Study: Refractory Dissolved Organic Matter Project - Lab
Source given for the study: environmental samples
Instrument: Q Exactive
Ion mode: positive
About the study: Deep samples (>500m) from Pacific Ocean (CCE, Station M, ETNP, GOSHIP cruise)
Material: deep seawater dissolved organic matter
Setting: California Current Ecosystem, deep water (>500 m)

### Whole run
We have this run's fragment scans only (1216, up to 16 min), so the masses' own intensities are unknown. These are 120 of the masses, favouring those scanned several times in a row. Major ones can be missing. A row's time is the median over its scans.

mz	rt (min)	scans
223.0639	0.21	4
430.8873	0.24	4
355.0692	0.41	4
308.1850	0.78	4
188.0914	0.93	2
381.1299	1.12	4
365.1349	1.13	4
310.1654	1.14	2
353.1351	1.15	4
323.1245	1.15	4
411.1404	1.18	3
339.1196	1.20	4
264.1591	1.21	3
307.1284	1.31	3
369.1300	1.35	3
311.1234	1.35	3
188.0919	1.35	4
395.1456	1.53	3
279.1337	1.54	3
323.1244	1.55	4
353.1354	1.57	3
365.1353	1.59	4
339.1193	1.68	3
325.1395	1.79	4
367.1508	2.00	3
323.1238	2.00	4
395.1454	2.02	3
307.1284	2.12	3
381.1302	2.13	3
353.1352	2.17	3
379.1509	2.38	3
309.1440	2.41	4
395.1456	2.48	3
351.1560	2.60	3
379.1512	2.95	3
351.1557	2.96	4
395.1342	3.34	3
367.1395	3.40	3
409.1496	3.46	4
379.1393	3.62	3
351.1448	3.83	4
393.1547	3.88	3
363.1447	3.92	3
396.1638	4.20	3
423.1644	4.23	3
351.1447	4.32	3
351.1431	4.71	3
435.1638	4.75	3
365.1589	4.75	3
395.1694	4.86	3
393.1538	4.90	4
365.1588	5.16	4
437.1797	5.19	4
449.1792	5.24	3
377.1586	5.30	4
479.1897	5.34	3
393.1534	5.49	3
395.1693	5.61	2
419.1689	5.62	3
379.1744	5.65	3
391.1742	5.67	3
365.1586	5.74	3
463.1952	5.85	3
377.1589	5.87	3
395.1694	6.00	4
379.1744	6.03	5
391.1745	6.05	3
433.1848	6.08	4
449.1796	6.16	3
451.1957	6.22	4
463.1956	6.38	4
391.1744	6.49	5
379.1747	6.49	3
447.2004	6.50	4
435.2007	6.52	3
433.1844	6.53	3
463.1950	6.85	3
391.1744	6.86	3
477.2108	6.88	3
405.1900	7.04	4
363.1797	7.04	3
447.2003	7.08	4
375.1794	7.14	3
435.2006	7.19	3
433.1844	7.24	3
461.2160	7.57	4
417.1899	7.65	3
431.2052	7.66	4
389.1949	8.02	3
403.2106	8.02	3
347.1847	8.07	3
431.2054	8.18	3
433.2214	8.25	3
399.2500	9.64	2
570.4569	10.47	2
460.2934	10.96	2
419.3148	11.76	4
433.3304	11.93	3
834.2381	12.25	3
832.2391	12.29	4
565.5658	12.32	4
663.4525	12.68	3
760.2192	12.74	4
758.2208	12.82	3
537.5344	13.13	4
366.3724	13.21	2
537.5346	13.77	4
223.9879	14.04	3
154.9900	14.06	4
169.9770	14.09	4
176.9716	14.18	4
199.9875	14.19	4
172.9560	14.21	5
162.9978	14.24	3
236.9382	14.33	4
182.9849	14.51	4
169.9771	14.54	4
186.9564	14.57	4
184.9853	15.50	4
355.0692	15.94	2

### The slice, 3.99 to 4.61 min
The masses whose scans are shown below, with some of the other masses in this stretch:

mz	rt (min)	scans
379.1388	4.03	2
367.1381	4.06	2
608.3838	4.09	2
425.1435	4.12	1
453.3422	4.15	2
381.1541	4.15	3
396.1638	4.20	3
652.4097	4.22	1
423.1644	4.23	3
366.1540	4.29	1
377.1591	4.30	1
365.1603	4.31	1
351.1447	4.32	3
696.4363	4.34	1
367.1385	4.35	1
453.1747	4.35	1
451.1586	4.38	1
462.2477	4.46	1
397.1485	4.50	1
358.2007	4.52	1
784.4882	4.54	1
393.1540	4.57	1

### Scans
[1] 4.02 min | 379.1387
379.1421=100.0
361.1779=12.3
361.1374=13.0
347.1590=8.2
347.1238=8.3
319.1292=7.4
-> The ion is C19H23O8+. A better scan would help confirm this.

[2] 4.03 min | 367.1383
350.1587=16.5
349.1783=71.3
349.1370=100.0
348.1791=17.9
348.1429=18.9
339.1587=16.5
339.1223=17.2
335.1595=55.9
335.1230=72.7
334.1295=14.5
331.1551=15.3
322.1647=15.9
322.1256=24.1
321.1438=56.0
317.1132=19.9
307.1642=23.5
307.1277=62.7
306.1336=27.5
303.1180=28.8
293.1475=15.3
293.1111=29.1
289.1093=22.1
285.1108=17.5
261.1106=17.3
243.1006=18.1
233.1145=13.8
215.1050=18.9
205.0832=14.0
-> Likely metal adduct ion.

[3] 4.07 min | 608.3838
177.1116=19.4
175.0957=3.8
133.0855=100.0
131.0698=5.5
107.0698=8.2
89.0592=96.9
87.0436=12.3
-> HO-PEG13-OH, OCCOCCOCCOCCOCCOCCOCCOCCOCCOCCOCCOCCOCCO; C26H54O14, [M+NH4]+. No standard was run. Likely class: Organooxygen compounds.
Candidates for C26H54O14 [M+NH4]+, with the chance of each:
- 97% HO-PEG13-OH, OCCOCCOCCOCCOCCOCCOCCOCCOCCOCCOCCOCCOCCO
- 3% other
Peak assignments:
- 87.0436 C4H7O2+
- 89.0592 C4H9O2+ (piece *CCOCCO)
- 107.0698 C4H11O3+ (piece *OCCOCCO)
- 131.0698 C6H11O3+
- 133.0855 C6H13O3+ (piece *CCOCCOCCO)
- 177.1116 C8H17O4+ (piece *CCOCCOCCOCCO)

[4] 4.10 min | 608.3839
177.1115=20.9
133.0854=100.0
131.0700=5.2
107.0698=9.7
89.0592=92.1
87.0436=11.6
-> HO-PEG13-OH, OCCOCCOCCOCCOCCOCCOCCOCCOCCOCCOCCOCCOCCO; C26H54O14, [M+NH4]+. No standard was run. Likely class: Organooxygen compounds.
Candidates for C26H54O14 [M+NH4]+, with the chance of each:
- 97% HO-PEG13-OH, OCCOCCOCCOCCOCCOCCOCCOCCOCCOCCOCCOCCOCCO
- 3% other
Peak assignments:
- 87.0436 C4H7O2+
- 89.0592 C4H9O2+ (piece *CCOCCO)
- 107.0698 C4H11O3+ (piece *OCCOCCO)
- 131.0700 C6H11O3+
- 133.0854 C6H13O3+ (piece *CCOCCOCCO)
- 177.1115 C8H17O4+ (piece *CCOCCOCCOCCO)

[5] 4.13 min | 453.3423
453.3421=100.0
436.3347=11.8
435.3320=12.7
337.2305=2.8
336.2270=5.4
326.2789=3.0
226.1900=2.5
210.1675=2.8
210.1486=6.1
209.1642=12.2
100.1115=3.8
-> The ion is C24H45N4O4+. Likely class: Lactams.
Peak assignments:
- 100.1115 C6H14N+
- 209.1642 C12H21N2O+
- 210.1486 C12H20NO2+
- 226.1900 C12H24N3O+
- 326.2789 C18H36N3O2+
- 336.2270 C18H30N3O3+
- 435.3320 C24H43N4O3+
- 453.3421 C24H45N4O4+ precursor

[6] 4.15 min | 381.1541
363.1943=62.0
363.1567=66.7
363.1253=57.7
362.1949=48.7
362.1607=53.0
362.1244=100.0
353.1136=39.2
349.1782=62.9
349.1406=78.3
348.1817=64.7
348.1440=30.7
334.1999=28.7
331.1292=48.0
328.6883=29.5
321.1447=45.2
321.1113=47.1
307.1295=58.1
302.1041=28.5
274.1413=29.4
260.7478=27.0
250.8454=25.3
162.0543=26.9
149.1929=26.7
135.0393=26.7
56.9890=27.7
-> Ion formula probably C19H25O8+. A better scan would help confirm this.

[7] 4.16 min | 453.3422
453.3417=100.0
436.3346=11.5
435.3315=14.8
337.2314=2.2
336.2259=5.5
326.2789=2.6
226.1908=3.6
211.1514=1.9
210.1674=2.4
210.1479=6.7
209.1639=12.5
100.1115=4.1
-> The ion is C24H45N4O4+. Likely class: Lactams.
Peak assignments:
- 100.1115 C6H14N+
- 209.1639 C12H21N2O+
- 210.1479 C12H20NO2+
- 226.1908 C12H24N3O+
- 326.2789 C18H36N3O2+
- 336.2259 C18H30N3O3+
- 435.3315 C24H43N4O3+
- 453.3417 C24H45N4O4+ precursor

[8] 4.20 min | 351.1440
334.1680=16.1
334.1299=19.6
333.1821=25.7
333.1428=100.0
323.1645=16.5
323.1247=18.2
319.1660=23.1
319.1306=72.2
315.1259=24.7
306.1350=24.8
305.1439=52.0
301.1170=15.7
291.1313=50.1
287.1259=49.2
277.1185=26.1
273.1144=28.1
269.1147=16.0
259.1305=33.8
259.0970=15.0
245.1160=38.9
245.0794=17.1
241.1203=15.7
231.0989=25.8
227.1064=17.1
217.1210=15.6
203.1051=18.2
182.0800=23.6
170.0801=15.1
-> Ion formula probably C18H23O7+. A better scan would help confirm this.

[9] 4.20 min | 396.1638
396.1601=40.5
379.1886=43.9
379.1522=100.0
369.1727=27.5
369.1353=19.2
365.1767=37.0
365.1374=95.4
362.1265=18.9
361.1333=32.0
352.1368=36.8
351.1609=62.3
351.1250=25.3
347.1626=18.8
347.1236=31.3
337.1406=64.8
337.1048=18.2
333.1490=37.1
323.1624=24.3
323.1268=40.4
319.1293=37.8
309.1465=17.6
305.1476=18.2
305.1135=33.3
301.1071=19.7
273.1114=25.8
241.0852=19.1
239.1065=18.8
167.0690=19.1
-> Formula: undetermined. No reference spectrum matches.

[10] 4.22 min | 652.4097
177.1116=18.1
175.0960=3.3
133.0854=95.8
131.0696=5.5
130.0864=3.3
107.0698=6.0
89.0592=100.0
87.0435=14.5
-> [M+NH4]+ of C28H58O15. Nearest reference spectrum HO-PEG14-OH, OCCOCCOCCOCCOCCOCCOCCOCCOCCOCCOCCOCCOCCOCCO; the fit is partial, so an isomer is as likely.
Peak assignments:
- 87.0435 C4H7O2+
- 89.0592 C4H9O2+
- 131.0696 C6H11O3+
- 133.0854 C6H13O3+
- 175.0960 C8H15O4+
- 177.1116 C8H17O4+

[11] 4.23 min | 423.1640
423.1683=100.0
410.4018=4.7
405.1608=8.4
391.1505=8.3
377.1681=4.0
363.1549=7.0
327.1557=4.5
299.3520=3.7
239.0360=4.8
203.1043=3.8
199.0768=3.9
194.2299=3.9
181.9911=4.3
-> Ion formula probably C21H27O9+. A better scan would help confirm this.

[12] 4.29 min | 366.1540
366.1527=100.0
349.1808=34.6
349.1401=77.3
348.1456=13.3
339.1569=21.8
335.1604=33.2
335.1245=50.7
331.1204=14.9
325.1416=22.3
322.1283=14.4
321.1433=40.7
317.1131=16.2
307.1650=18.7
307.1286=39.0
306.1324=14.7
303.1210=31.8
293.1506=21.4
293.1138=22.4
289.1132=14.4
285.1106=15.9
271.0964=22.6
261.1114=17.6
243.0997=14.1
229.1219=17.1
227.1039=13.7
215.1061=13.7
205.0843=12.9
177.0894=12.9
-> Ion formula probably C18H24NO7+.

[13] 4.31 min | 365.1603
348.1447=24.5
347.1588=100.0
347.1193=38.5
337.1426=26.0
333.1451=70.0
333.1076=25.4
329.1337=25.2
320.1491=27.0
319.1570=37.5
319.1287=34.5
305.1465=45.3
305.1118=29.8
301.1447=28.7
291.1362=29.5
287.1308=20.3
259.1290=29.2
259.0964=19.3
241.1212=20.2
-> Likely metal adduct ion.

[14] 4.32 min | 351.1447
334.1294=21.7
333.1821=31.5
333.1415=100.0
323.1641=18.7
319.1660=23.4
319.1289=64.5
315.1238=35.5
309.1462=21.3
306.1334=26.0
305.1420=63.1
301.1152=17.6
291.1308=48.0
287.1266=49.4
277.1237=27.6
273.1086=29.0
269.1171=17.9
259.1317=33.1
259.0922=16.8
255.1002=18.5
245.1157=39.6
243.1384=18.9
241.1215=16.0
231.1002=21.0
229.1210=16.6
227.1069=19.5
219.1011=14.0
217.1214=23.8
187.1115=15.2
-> Neutral losses: 2 H2O to 315.1238, C5H8O4 to 219.1011. Formula: undetermined. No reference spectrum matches.

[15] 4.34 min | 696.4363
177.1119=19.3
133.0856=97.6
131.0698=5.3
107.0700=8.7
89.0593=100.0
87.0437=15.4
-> Likely HO-PEG15-OH, OCCOCCOCCOCCOCCOCCOCCOCCOCCOCCOCCOCCOCCOCCOCCO (C30H62O16, [M+NH4]+). Likely class: Organooxygen compounds.
Candidates for C30H62O16 [M+NH4]+, with the chance of each:
- 89% HO-PEG15-OH, OCCOCCOCCOCCOCCOCCOCCOCCOCCOCCOCCOCCOCCOCCOCCO
- 11% other
Peak assignments:
- 87.0437 C4H7O2+
- 89.0593 C4H9O2+ (piece *CCOCCO)
- 107.0700 C4H11O3+ (piece *OCCOCCO)
- 131.0698 C6H11O3+
- 133.0856 C6H13O3+ (piece *CCOCCOCCO)
- 177.1119 C8H17O4+ (piece *CCOCCOCCOCCO)

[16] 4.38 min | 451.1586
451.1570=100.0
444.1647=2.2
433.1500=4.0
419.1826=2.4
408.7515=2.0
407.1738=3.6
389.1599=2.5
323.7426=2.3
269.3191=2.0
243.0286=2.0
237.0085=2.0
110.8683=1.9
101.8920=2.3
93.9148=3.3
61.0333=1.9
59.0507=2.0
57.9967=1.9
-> The ion is C22H27O10+. A better scan would help confirm this.

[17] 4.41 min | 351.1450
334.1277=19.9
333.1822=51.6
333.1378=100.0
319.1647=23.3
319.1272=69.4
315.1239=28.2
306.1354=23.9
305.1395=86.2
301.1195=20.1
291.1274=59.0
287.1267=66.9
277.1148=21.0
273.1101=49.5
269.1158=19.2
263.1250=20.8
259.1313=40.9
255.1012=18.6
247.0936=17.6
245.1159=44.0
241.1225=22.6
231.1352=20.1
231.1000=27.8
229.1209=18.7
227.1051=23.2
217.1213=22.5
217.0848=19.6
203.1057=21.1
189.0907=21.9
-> Neutral losses: 2 H2O to 315.1239, CH2O2 to 305.1395. Formula: undetermined. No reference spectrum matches.

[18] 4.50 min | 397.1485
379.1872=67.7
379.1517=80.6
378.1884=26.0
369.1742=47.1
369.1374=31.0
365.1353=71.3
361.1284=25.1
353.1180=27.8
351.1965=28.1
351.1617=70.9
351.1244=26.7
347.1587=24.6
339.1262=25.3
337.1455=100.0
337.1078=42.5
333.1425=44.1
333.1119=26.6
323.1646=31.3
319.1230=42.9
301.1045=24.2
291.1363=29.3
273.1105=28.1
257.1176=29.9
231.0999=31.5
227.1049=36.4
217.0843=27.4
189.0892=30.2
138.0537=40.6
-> Ion formula probably C19H25O9+. A better scan would help confirm this.

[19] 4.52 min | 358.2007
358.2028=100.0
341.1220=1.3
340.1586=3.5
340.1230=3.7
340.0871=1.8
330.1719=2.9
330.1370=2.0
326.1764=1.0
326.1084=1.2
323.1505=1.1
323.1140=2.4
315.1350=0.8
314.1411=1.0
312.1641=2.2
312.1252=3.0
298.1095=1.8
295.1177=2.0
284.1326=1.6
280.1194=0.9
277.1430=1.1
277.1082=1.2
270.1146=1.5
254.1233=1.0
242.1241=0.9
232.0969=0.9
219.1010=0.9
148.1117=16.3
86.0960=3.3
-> Small ions: 148.1117 C10H14N+, 86.0960 C5H12N+. Tentative formulas, best first: C21H28NO4+ 0.18. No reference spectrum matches.

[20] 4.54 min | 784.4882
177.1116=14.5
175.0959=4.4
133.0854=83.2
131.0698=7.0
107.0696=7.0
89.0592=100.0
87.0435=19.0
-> Likely HO-PEG17-OH, OCCOCCOCCOCCOCCOCCOCCOCCOCCOCCOCCOCCOCCOCCOCCOCCOCCO (C34H70O18, [M+NH4]+). Likely class: Organooxygen compounds.
Candidates for C34H70O18 [M+NH4]+, with the chance of each:
- 87% HO-PEG17-OH, OCCOCCOCCOCCOCCOCCOCCOCCOCCOCCOCCOCCOCCOCCOCCOCCOCCO
- 13% other
Peak assignments:
- 87.0435 C4H7O2+
- 89.0592 C4H9O2+ (piece *CCOCCO)
- 107.0696 C4H11O3+ (piece *OCCOCCO)
- 131.0698 C6H11O3+
- 133.0854 C6H13O3+ (piece *CCOCCOCCO)
- 175.0959 C8H15O4+
- 177.1116 C8H17O4+ (piece *CCOCCOCCOCCO)

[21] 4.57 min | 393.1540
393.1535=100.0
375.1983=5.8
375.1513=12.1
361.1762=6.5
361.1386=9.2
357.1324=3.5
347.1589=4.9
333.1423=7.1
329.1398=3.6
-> The ion is C20H25O8+. A better scan would help confirm this.

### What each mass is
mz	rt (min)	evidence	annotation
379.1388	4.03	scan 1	probably C19H23O8+
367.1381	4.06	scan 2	probably a metal adduct ion
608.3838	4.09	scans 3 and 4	HO-PEG13-OH, C26H54O14 [M+NH4]+, usually a lab contaminant
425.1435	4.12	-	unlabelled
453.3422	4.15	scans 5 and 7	C24H45N4O4+
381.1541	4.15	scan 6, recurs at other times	tentatively C19H25O8+ (perhaps background, or a peak's tail)
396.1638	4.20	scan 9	unlabelled
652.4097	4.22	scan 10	tentatively HO-PEG14-OH or an isomer, C28H58O15 [M+NH4]+, usually a lab contaminant
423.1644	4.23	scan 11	tentatively C21H27O9+
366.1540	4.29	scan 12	tentatively C18H24NO7+
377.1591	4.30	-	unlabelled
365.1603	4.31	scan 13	probably a metal adduct ion
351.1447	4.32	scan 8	tentatively C18H23O7+
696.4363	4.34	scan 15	likely HO-PEG15-OH, C30H62O16 [M+NH4]+, usually a lab contaminant
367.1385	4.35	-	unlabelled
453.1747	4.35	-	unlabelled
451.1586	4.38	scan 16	probably C22H27O10+
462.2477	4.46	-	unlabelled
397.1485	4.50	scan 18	tentatively C19H25O9+
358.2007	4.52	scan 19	unlabelled
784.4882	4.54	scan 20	likely HO-PEG17-OH, C34H70O18 [M+NH4]+, usually a lab contaminant
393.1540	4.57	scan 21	probably C20H25O8+